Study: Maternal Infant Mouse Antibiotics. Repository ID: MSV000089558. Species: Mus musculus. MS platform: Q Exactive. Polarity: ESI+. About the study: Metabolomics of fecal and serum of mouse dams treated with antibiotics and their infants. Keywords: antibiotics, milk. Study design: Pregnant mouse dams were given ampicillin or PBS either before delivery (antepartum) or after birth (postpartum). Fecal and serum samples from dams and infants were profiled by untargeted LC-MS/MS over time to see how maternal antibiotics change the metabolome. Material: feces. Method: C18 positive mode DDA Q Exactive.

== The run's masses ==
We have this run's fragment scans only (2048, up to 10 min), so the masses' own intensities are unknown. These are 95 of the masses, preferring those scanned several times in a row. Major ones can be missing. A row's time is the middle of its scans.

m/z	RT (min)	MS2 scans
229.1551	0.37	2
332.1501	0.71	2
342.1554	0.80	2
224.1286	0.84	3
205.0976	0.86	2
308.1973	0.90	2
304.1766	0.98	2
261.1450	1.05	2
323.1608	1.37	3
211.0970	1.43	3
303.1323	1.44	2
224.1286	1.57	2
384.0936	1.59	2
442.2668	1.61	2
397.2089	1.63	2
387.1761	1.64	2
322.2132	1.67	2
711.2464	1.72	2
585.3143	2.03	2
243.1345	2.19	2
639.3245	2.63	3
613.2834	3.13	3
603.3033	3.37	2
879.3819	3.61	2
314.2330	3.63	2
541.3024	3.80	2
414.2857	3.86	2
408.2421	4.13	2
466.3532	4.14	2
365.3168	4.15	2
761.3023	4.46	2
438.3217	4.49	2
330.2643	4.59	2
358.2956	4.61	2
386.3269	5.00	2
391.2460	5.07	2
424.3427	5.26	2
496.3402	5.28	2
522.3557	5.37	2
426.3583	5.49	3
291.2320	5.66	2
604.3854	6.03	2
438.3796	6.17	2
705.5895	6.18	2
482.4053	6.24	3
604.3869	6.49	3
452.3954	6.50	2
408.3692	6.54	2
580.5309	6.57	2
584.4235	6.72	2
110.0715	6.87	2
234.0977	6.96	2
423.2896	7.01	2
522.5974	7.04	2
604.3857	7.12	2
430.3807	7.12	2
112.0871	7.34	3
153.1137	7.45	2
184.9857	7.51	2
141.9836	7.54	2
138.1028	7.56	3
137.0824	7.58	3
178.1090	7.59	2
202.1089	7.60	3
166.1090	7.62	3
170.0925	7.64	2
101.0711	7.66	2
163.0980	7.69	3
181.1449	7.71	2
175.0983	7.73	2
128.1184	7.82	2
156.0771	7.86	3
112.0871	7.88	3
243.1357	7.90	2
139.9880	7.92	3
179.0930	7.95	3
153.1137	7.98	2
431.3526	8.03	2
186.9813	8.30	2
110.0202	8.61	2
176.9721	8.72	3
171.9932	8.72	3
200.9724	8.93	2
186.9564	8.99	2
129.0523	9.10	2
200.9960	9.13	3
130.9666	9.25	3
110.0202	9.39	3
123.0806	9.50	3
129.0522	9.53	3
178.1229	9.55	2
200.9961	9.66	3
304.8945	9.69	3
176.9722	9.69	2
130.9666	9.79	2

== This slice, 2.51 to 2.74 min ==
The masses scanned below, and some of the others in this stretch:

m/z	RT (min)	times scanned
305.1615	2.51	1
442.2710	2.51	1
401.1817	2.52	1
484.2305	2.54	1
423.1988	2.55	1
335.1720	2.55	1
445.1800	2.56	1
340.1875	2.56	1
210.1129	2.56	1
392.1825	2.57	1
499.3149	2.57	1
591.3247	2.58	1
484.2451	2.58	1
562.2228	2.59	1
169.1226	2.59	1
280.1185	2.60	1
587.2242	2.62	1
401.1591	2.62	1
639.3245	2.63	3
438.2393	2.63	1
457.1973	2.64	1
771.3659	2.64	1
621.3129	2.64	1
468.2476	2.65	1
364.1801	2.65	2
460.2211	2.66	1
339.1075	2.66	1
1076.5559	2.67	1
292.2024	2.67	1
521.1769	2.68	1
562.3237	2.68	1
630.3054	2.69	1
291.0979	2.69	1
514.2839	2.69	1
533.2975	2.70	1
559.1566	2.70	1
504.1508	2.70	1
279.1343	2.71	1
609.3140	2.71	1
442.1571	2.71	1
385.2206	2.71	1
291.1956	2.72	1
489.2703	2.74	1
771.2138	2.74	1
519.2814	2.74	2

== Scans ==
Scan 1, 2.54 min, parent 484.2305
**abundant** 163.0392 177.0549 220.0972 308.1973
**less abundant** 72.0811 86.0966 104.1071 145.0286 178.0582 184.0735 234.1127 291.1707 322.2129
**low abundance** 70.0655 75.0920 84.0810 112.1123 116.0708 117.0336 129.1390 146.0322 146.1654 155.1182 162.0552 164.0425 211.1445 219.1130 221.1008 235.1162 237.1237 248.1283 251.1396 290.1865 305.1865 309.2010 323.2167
Losses from the precursor: C6H8O6 to 308.1973. Low-mass fragments fit 104.1071 C5H14NO+, 86.0966 C5H12N+, 72.0811 C4H10N+, 70.0655 C4H8N+.

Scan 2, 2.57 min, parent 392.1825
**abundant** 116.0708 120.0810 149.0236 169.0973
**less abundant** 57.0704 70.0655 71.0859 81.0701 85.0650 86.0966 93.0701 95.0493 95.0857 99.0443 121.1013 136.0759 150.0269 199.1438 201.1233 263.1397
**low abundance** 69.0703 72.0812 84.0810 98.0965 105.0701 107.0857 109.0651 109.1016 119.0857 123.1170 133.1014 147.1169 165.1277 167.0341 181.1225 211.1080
Tentative composition C19H26N3O6+. Another ion of the same compound would help confirm this.
Peak assignments: 263.1397: C14H19N2O3+ loss of C5H7NO3 | 211.1080: C10H15N2O3+ loss of C9H11NO3 | 201.1233: C9H17N2O3+ loss of C10H9NO3 | 199.1438: C10H19N2O2+ loss of C9H7NO4 | 181.1225: C11H17O2+ | 169.0973: C8H13N2O2+ | 167.0341: C8H7O4+ | 165.1277: C11H17O+ | 149.0236: C8H5O3+ | 147.1169: C11H15+ | 136.0759: C8H10NO+ | 133.1014: C10H13+ | 123.1170: C9H15+ | 121.1013: C9H13+ | 120.0810: C8H10N+ | 119.0857: C9H11+ | 116.0708: C5H10NO2+ | 109.1016: C8H13+ | 109.0651: C7H9O+ | 107.0857: C8H11+ | 105.0701: C8H9+ | 99.0443: C5H7O2+ | 98.0965: C6H12N+ | 95.0857: C7H11+ | 95.0493: C6H7O+ | 93.0701: C7H9+ | 86.0966: C5H12N+ | 85.0650: C5H9O+ | 84.0810: C5H10N+ | 81.0701: C6H9+ | 72.0812: C4H10N+ | 71.0859: C5H11+ | 70.0655: C4H8N+ | 69.0703: C5H9+ | 57.0704: C4H9+

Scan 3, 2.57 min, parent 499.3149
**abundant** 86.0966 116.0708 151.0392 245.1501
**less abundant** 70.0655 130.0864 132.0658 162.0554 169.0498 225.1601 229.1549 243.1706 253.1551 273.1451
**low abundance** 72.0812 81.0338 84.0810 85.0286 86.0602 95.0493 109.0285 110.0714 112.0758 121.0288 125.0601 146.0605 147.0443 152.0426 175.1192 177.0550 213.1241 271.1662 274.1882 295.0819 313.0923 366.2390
Low-mass fragments fit 169.0498 C8H9O4+, 132.0658 C5H10NO3+, 130.0864 C6H12NO2+, 116.0708 C5H10NO2+, 112.0758 C6H10NO+, 86.0966 C5H12N+, 85.0286 C4H5O2+, 84.0810 C5H10N+, 81.0338 C5H5O+, 72.0812 C4H10N+, 70.0655 C4H8N+. Often a marker: 86.0966 (leucine or isoleucine immonium), 70.0655 (proline immonium); isomers are possible. Candidate ion formulas, none certain: C22H48N2O8P+ 0.19; C27H44N2NaO5+ 0.09.

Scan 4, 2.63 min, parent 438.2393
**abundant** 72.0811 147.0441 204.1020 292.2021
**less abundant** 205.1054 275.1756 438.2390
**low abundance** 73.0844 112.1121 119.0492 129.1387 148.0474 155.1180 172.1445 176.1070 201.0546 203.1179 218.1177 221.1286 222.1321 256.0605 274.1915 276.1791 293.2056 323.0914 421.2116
Tentative: Dicoumaroyl Spermidine (C25H31N3O4, [M+H]+), O=C(C=Cc1ccc(O)cc1)NCCCCNCCCNC(=O)C=Cc1ccc(O)cc1, or a close isomer. Belongs to Benzenoids / Benzene and substituted derivatives.
Peak assignments: 438.2390: C25H32N3O4+ precursor | 292.2021: C16H26N3O2+ loss of C9H6O2 | 275.1756: C16H23N2O2+ loss of C9H9NO2 | 274.1915: C16H24N3O+ loss of C9H8O3 | 221.1286: C12H17N2O2+ | 204.1020: C12H14NO2+ | 203.1179: C12H15N2O+ | 172.1445: C8H18N3O+ | 147.0441: C9H7O2+ | 129.1387: C7H17N2+ | 119.0492: C8H7O+ | 72.0811: C4H10N+

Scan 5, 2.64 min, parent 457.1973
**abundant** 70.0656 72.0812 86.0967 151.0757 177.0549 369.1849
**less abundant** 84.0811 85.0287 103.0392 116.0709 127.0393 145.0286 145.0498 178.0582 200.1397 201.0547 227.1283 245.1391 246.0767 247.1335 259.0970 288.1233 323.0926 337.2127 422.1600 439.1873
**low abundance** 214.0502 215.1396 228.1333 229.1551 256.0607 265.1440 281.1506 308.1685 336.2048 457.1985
Likely formula C24H28N2O7 ([M+H]+, ion C24H29N2O7+). This scan alone may not settle the call.
Peak assignments: 457.1985: C24H29N2O7+ precursor | 439.1873: C24H27N2O6+ loss of H2O | 422.1600: C24H24NO6+ loss of H2O + NH3 | 323.0926: C19H15O5+ loss of C5H14N2O2 | 288.1233: C16H18NO4+ loss of C8H11NO3 | 281.1506: C14H21N2O4+ loss of C10H8O3 | 265.1440: C15H21O4+ loss of C9H8N2O3 | 259.0970: C15H15O4+ loss of C9H14N2O3 | 256.0607: C14H10NO4+ | 247.1335: C15H19O3+ | 246.0767: C13H12NO4+ | 245.1391: C12H21O5+ | 229.1551: C11H21N2O3+ | 227.1283: C12H19O4+ | 215.1396: C10H19N2O3+ | 214.0502: C12H8NO3+ | 201.0547: C12H9O3+ | 177.0549: C10H9O3+ | 151.0757: C9H11O2+ | 145.0498: C6H9O4+ | 145.0286: C9H5O2+ | 127.0393: C6H7O3+ | 116.0709: C5H10NO2+ | 103.0392: C4H7O3+ | 86.0967: C5H12N+ | 85.0287: C4H5O2+ | 84.0811: C5H10N+ | 72.0812: C4H10N+ | 70.0656: C4H8N+
Ranked candidates for C24H28N2O7 [M+H]+: COc1cc(C2c3cc(O)c(OC)cc3C=C(C(=O)O)C2C(=O)NCCCCN)ccc1O (in silico): 0.11 | something else: 0.89

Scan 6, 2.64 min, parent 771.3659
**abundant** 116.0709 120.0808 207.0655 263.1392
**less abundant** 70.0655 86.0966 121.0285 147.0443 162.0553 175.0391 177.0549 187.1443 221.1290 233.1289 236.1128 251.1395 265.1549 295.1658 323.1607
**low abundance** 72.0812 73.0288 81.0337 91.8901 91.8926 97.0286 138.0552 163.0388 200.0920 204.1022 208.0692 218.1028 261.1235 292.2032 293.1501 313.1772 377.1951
Low-mass fragments fit 138.0552 C7H8NO2+, 120.0808 C8H10N+, 116.0709 C5H10NO2+, 97.0286 C5H5O2+, 86.0966 C5H12N+, 81.0337 C5H5O+, 73.0288 C3H5O2+, 72.0812 C4H10N+, 70.0655 C4H8N+. Often a marker: 120.0808 (phenylalanine immonium), 86.0966 (leucine or isoleucine immonium); isomers are possible.

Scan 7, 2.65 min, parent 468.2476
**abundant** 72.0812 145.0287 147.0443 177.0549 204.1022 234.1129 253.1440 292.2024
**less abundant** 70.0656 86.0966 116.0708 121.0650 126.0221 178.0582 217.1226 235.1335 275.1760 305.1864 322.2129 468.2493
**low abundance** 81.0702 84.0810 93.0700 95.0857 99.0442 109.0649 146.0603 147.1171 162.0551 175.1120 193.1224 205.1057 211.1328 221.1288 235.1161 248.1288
Tentative composition C24H35N3NaO5+. Another ion of the same compound would help confirm this.
Peak assignments: 468.2493: C24H35N3NaO5+ precursor | 322.2129: C17H28N3O3+ loss of C7H7NaO2 | 305.1864: C17H25N2O3+ loss of C7H10NNaO2 | 292.2024: C16H26N3O2+ loss of C8H9NaO3 | 275.1760: C16H23N2O2+ loss of C8H12NNaO3 | 253.1440: C14H21O4+ | 248.1288: C14H18NO3+ | 235.1335: C14H19O3+ | 234.1129: C13H16NO3+ | 221.1288: C12H17N2O2+ | 217.1226: C14H17O2+ | 211.1328: C12H19O3+ | 204.1022: C12H14NO2+ | 193.1224: C12H17O2+ | 177.0549: C10H9O3+ | 175.1120: C12H15O+ | 162.0551: C9H8NO2+ | 147.1171: C11H15+ | 147.0443: C9H7O2+ | 146.0603: C9H8NO+ | 145.0287: C9H5O2+ | 121.0650: C8H9O+ | 116.0708: C5H10NO2+ | 109.0649: C7H9O+ | 99.0442: C5H7O2+ | 95.0857: C7H11+ | 93.0700: C7H9+ | 86.0966: C5H12N+ | 84.0810: C5H10N+ | 81.0702: C6H9+ | 72.0812: C4H10N+ | 70.0656: C4H8N+

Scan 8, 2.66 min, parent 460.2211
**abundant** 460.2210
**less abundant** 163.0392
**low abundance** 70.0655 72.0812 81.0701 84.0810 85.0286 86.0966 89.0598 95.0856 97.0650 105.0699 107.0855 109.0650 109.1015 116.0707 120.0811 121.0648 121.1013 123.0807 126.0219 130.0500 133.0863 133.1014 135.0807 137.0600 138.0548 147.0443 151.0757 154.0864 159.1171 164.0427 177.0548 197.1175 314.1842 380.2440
Appears at about the same time as scan 4, and together they fit one molecule, C25H31N3O4, as [M+H]+ there and [M+Na]+ here. The ion is then C25H31N3NaO4+.
Peak assignments: 460.2210: C25H31N3NaO4+ precursor | 314.1842: C16H25N3NaO2+ loss of C9H6O2 | 197.1175: C11H17O3+ | 177.0548: C10H9O3+ | 163.0392: C9H7O3+ | 159.1171: C12H15+ | 154.0864: C8H12NO2+ | 151.0757: C9H11O2+ | 147.0443: C9H7O2+ | 138.0548: C7H8NO2+ | 137.0600: C8H9O2+ | 135.0807: C9H11O+ | 133.1014: C10H13+ | 130.0500: C5H8NO3+ | 123.0807: C8H11O+ | 121.1013: C9H13+ | 121.0648: C8H9O+ | 120.0811: C8H10N+ | 116.0707: C5H10NO2+ | 109.1015: C8H13+ | 109.0650: C7H9O+ | 107.0855: C8H11+ | 105.0699: C8H9+ | 97.0650: C6H9O+ | 95.0856: C7H11+ | 86.0966: C5H12N+ | 85.0286: C4H5O2+ | 84.0810: C5H10N+ | 81.0701: C6H9+ | 72.0812: C4H10N+ | 70.0655: C4H8N+

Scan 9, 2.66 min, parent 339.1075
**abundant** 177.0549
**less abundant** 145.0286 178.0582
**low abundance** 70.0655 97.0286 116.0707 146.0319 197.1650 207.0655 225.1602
Tentative composition C16H19O8+. Likely class: Cinnamic acids and derivatives.
Peak assignments: 177.0549: C10H9O3+ loss of C6H10O5 | 145.0286: C9H5O2+ loss of C7H14O6

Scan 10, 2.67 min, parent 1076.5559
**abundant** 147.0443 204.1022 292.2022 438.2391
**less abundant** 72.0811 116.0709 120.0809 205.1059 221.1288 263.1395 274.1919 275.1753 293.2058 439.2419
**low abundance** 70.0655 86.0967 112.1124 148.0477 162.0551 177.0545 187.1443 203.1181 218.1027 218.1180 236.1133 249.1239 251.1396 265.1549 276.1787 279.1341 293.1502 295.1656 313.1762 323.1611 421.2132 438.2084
Low-mass fragments fit 120.0809 C8H10N+, 116.0709 C5H10NO2+, 72.0811 C4H10N+.

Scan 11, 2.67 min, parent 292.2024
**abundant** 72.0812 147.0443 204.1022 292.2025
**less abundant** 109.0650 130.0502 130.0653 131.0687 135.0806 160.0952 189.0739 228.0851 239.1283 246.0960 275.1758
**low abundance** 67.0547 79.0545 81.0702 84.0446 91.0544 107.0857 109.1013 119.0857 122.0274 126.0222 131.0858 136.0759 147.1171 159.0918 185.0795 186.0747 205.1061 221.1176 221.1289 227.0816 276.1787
Likely formula C16H25N3O2 ([M+H]+, ion C16H26N3O2+).
Peak assignments: 292.2025: C16H26N3O2+ precursor | 275.1758: C16H23N2O2+ loss of NH3 | 221.1289: C12H17N2O2+ loss of C4H9N | 204.1022: C12H14NO2+ loss of C4H12N2 | 159.0918: C10H11N2+ loss of C6H15NO2 | 147.1171: C11H15+ loss of C5H11N3O2 | 147.0443: C9H7O2+ loss of C7H19N3 | 136.0759: C8H10NO+ loss of C8H16N2O | 135.0806: C9H11O+ loss of C7H15N3O | 131.0858: C10H11+ loss of C6H15N3O2 | 130.0653: C9H8N+ loss of C7H18N2O2 | 119.0857: C9H11+ loss of C7H15N3O2 | 109.1013: C8H13+ loss of C8H13N3O2 | 109.0650: C7H9O+ loss of C9H17N3O | 107.0857: C8H11+ loss of C8H15N3O2 | 91.0544: C7H7+ | 84.0446: C4H6NO+ | 81.0702: C6H9+ | 79.0545: C6H7+ | 72.0812: C4H10N+ | 67.0547: C5H7+
Ranked candidates for C16H25N3O2 [M+H]+: NCCCCNCCCNC(=O)C=Cc1ccc(O)cc1 (in silico): 0.10 | p-Coumaroyl spermidine, NCCCNCCCCNC(=O)C=Cc1ccc(O)cc1: 0.08 | NCCCCNCCCNC(=O)C=Cc1cccc(O)c1 (in silico): 0.04 | something else: 0.78

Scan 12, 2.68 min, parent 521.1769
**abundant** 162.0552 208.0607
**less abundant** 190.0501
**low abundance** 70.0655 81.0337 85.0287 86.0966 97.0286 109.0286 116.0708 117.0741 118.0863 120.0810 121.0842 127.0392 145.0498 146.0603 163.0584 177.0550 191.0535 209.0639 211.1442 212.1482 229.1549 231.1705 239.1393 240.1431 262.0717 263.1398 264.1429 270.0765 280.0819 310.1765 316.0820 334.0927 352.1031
Tentative composition C24H29N2O11+. Another ion of the same compound would help confirm this.
Peak assignments: 334.0927: C16H16NO7+ loss of C8H13NO4 | 208.0607: C10H10NO4+ | 190.0501: C10H8NO3+ | 177.0550: C10H9O3+ | 162.0552: C9H8NO2+ | 120.0810: C8H10N+ | 116.0708: C5H10NO2+ | 109.0286: C6H5O2+ | 86.0966: C5H12N+

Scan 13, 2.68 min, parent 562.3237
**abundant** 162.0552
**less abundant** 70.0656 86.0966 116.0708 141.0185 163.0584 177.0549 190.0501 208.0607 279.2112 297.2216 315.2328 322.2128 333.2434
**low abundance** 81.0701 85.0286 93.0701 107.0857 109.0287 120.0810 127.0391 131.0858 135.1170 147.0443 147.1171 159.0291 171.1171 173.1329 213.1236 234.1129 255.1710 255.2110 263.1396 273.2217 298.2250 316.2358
Tentative composition C28H44N5O7+. Another ion of the same compound would help confirm this.
Peak assignments: 333.2434: C21H33O3+ | 322.2128: C17H28N3O3+ | 315.2328: C21H31O2+ | 297.2216: C21H29O+ | 279.2112: C21H27+ | 273.2217: C19H29O+ | 263.1396: C14H19N2O3+ | 255.2110: C19H27+ | 255.1710: C13H23N2O3+ | 234.1129: C13H16NO3+ | 213.1236: C10H17N2O3+ | 208.0607: C10H10NO4+ | 190.0501: C10H8NO3+ | 177.0549: C10H9O3+ | 173.1329: C13H17+ | 171.1171: C13H15+ | 162.0552: C9H8NO2+ | 159.0291: C6H7O5+ | 147.1171: C11H15+ | 147.0443: C9H7O2+ | 141.0185: C6H5O4+ | 135.1170: C10H15+ | 131.0858: C10H11+ | 127.0391: C6H7O3+ | 120.0810: C8H10N+ | 116.0708: C5H10NO2+ | 109.0287: C6H5O2+ | 107.0857: C8H11+ | 93.0701: C7H9+ | 86.0966: C5H12N+ | 85.0286: C4H5O2+ | 81.0701: C6H9+ | 70.0656: C4H8N+

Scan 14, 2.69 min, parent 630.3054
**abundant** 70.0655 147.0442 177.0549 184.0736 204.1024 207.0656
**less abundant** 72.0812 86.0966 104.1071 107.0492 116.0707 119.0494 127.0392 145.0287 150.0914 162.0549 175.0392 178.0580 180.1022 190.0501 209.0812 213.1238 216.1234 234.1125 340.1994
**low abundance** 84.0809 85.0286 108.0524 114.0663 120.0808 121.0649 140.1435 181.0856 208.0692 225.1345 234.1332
Candidate ion formulas, none certain: C30H49NO11P+ 0.57. If C30H49NO11P+: assigned product ions: 234.1332 C10H20NO5+, 234.1125 C13H16NO3+, 225.1345 C9H21O6+, 216.1234 C10H18NO4+, 209.0812 C11H13O4+, 207.0656 C11H11O4+, 204.1024 C12H14NO2+, 190.0501 C10H8NO3+, 184.0736 C5H15NO4P+, 181.0856 C10H13O3+, 180.1022 C10H14NO2+, 177.0549 C10H9O3+, 175.0392 C10H7O3+, 162.0549 C9H8NO2+, 150.0914 C9H12NO+, 147.0442 C9H7O2+, 145.0287 C9H5O2+, 140.1435 C9H18N+, 127.0392 C6H7O3+, 121.0649 C8H9O+, 120.0808 C8H10N+, 119.0494 C8H7O+, 116.0707 C5H10NO2+, 107.0492 C7H7O+, 104.1071 C5H14NO+, 86.0966 C5H12N+, 85.0286 C4H5O2+, 84.0809 C5H10N+, 72.0812 C4H10N+, 70.0655 C4H8N+.

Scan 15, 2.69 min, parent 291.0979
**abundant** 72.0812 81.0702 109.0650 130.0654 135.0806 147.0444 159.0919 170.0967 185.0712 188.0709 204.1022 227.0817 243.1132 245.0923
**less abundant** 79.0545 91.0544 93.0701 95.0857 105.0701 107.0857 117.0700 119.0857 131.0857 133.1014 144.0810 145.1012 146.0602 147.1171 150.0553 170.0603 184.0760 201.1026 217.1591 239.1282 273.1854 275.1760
[M+H]+ of C14H14N2O5; best candidate, uncertain: Malonyltryptophan, O=C(O)CC(=O)NC(Cc1c[nH]c2ccccc12)C(=O)O. Likely class: Carboxylic acids and derivatives. This scan alone may not settle the call.
Peak assignments: 245.0923: C13H13N2O3+ loss of CH2O2 | 227.0817: C13H11N2O2+ loss of CH2O2 + H2O | 204.1022: C12H14NO2+ loss of C2HNO3 | 201.1026: C12H13N2O+ loss of C2H2O4 | 188.0709: C11H10NO2+ loss of C3H5NO3 | 185.0712: C11H9N2O+ loss of C3H6O4 | 184.0760: C12H10NO+ loss of C2H5NO4 | 170.0967: C12H12N+ loss of C2H3NO5 | 170.0603: C11H8NO+ loss of C3H7NO4 | 159.0919: C10H11N2+ loss of C4H4O5 | 150.0553: C8H8NO2+ loss of C6H7NO3 | 147.1171: C11H15+ loss of C3N2O5 | 147.0444: C9H7O2+ loss of C5H8N2O3 | 146.0602: C9H8NO+ loss of C5H7NO4 | 145.1012: C11H13+ loss of C3H2N2O5 | 144.0810: C10H10N+ loss of C4H5NO5 | 135.0806: C9H11O+ loss of C5H4N2O4 | 133.1014: C10H13+ loss of C4H2N2O5 | 131.0857: C10H11+ loss of C4H4N2O5 | 130.0654: C9H8N+ loss of C5H7NO5 | 119.0857: C9H11+ loss of C5H4N2O5 | 117.0700: C9H9+ loss of C5H6N2O5 | 109.0650: C7H9O+ loss of C7H6N2O4 | 107.0857: C8H11+ loss of C6H4N2O5 | 105.0701: C8H9+ loss of C6H6N2O5 | 95.0857: C7H11+ loss of C7H4N2O5 | 93.0701: C7H9+ loss of C7H6N2O5 | 91.0544: C7H7+ | 81.0702: C6H9+ | 79.0545: C6H7+ | 72.0812: C4H10N+
Ranked candidates for C14H14N2O5 [M+H]+: Malonyltryptophan, O=C(O)CC(=O)NC(Cc1c[nH]c2ccccc12)C(=O)O: 0.63 | something else: 0.37

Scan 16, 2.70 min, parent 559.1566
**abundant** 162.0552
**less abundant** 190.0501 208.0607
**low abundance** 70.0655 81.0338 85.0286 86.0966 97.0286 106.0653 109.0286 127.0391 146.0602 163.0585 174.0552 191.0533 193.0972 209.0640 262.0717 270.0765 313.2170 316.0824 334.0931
Low-mass fragments fit 109.0286 C6H5O2+. Candidate ion formulas, none certain: C26H27N2O12+ 0.31.

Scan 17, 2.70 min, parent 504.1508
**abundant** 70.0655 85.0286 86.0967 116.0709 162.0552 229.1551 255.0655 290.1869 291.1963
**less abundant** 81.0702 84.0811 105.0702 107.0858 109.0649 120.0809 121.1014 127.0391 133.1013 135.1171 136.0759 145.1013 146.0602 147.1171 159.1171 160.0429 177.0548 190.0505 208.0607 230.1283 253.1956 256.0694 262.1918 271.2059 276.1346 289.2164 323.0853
Tentative composition C24H26NO11+. This scan alone may not settle the call.
Peak assignments: 323.0853: C11H17NO10+• | 255.0655: C15H11O4+ | 208.0607: C10H10NO4+ | 190.0505: C10H8NO3+ | 177.0548: C10H9O3+ | 162.0552: C9H8NO2+ | 159.1171: C12H15+ | 147.1171: C11H15+ | 146.0602: C9H8NO+ | 145.1013: C11H13+ | 136.0759: C8H10NO+ | 135.1171: C10H15+ | 133.1013: C10H13+ | 127.0391: C6H7O3+ | 121.1014: C9H13+ | 120.0809: C8H10N+ | 116.0709: C5H10NO2+ | 109.0649: C7H9O+ | 107.0858: C8H11+ | 105.0702: C8H9+ | 86.0967: C5H12N+ | 85.0286: C4H5O2+ | 84.0811: C5H10N+ | 81.0702: C6H9+ | 70.0655: C4H8N+

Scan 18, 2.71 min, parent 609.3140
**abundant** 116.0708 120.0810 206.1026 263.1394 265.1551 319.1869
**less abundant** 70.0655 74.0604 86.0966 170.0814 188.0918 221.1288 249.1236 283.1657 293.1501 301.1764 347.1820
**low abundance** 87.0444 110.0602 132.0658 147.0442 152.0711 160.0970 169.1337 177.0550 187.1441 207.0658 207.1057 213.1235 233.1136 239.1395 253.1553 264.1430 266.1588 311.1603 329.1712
Likely formula C29H44N4O10 ([M+H]+, ion C29H45N4O10+). Likely class: Carboxylic acids and derivatives.
Peak assignments: 347.1820: C15H27N2O7+ | 329.1712: C15H25N2O6+ | 319.1869: C14H27N2O6+ | 311.1603: C15H23N2O5+ | 301.1764: C14H25N2O5+ | 293.1501: C15H21N2O4+ | 283.1657: C14H23N2O4+ | 265.1551: C14H21N2O3+ | 263.1394: C14H19N2O3+ | 253.1553: C13H21N2O3+ | 249.1236: C13H17N2O3+ | 239.1395: C12H19N2O3+ | 233.1136: C9H17N2O5+ | 221.1288: C12H17N2O2+ | 213.1235: C10H17N2O3+ | 207.0658: C11H11O4+ | 206.1026: C8H16NO5+ | 188.0918: C8H14NO4+ | 187.1441: C9H19N2O2+ | 177.0550: C10H9O3+ | 170.0814: C8H12NO3+ | 169.1337: C9H17N2O+ | 160.0970: C7H14NO3+ | 152.0711: C8H10NO2+ | 147.0442: C9H7O2+ | 132.0658: C5H10NO3+ | 120.0810: C8H10N+ | 116.0708: C5H10NO2+ | 110.0602: C6H8NO+ | 87.0444: C4H7O2+ | 86.0966: C5H12N+ | 74.0604: C3H8NO+ | 70.0655: C4H8N+

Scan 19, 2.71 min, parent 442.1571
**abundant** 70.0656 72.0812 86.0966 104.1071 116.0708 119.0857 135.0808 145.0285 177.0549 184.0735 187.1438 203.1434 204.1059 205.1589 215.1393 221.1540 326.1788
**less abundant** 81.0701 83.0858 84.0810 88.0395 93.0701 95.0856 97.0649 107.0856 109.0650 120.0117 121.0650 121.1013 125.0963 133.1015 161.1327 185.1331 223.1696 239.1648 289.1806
Low-mass fragments fit 161.1327 C12H17+, 135.0808 C9H11O+, 133.1015 C10H13+, 125.0963 C8H13O+, 121.1013 C9H13+, 121.0650 C8H9O+, 119.0857 C9H11+, 116.0708 C5H10NO2+, 109.0650 C7H9O+, 107.0856 C8H11+, 104.1071 C5H14NO+, 97.0649 C6H9O+, 95.0856 C7H11+, 93.0701 C7H9+, 88.0395 C3H6NO2+, 86.0966 C5H12N+, 84.0810 C5H10N+, 83.0858 C6H11+, 81.0701 C6H9+, 72.0812 C4H10N+, 70.0656 C4H8N+. Often a marker: 104.1071 (choline), 84.0810 (lysine or pipecolate immonium), 70.0656 (proline immonium); isomers are possible. Candidate ion formulas, none certain: C20H29ClN3O4S+ 0.25.

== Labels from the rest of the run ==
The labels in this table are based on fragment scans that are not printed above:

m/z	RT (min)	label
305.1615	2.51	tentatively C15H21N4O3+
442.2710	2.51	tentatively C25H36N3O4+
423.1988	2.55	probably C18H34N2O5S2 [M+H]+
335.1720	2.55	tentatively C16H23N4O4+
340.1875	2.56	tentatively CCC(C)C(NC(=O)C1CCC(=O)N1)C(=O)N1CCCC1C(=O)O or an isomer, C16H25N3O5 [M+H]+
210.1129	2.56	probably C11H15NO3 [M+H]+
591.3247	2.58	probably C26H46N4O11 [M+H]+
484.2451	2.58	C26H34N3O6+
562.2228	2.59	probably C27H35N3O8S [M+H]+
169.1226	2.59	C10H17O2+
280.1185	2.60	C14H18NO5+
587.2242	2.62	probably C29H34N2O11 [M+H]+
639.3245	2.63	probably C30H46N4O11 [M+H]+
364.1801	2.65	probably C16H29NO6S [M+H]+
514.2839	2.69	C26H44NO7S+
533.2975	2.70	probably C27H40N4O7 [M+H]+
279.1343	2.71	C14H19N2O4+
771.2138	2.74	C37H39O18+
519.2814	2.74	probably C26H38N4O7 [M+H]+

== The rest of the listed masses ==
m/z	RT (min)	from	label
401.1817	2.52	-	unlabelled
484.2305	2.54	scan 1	unlabelled
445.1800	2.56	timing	probably [M+Na]+ of the molecule that gives 423.1988 (C18H34N2O5S2)
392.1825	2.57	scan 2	tentatively C19H26N3O6+
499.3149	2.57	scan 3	unlabelled
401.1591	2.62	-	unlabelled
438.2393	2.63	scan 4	tentatively Dicoumaroyl Spermidine or an isomer, C25H31N3O4 [M+H]+
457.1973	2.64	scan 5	probably C24H28N2O7 [M+H]+
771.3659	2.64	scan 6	unlabelled
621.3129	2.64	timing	probably [M+H-H2O]+ of the molecule that gives 639.3245 (C30H46N4O11)
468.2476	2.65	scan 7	tentatively C24H35N3NaO5+
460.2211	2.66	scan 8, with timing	probably [M+Na]+ of the molecule that gives 438.2393 (tentatively Dicoumaroyl Spermidine or an isomer)
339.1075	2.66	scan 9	tentatively C16H19O8+
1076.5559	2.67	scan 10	unlabelled
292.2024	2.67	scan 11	probably C16H25N3O2 [M+H]+
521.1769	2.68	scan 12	tentatively C24H29N2O11+
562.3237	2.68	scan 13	tentatively C28H44N5O7+
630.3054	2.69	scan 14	unlabelled
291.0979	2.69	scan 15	tentatively Malonyltryptophan, C14H14N2O5 [M+H]+
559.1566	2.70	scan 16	unlabelled
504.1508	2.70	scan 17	tentatively C24H26NO11+
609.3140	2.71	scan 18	probably C29H44N4O10 [M+H]+
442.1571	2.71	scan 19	unlabelled
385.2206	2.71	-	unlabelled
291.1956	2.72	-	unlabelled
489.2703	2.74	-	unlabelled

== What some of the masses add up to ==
- At 2.55 min, 2 masses probably come from one molecule, C18H34N2O5S2: 423.1988 [M+H]+ and 445.1800 [M+Na]+.
- At 2.63 min, 2 masses probably come from one molecule, C30H46N4O11: 639.3245 [M+H]+ and 621.3129 [M+H-H2O]+.
- At 2.63 min, 2 masses probably come from one molecule, tentatively Dicoumaroyl Spermidine or an isomer (C25H31N3O4): 438.2393 [M+H]+ and 460.2211 [M+Na]+.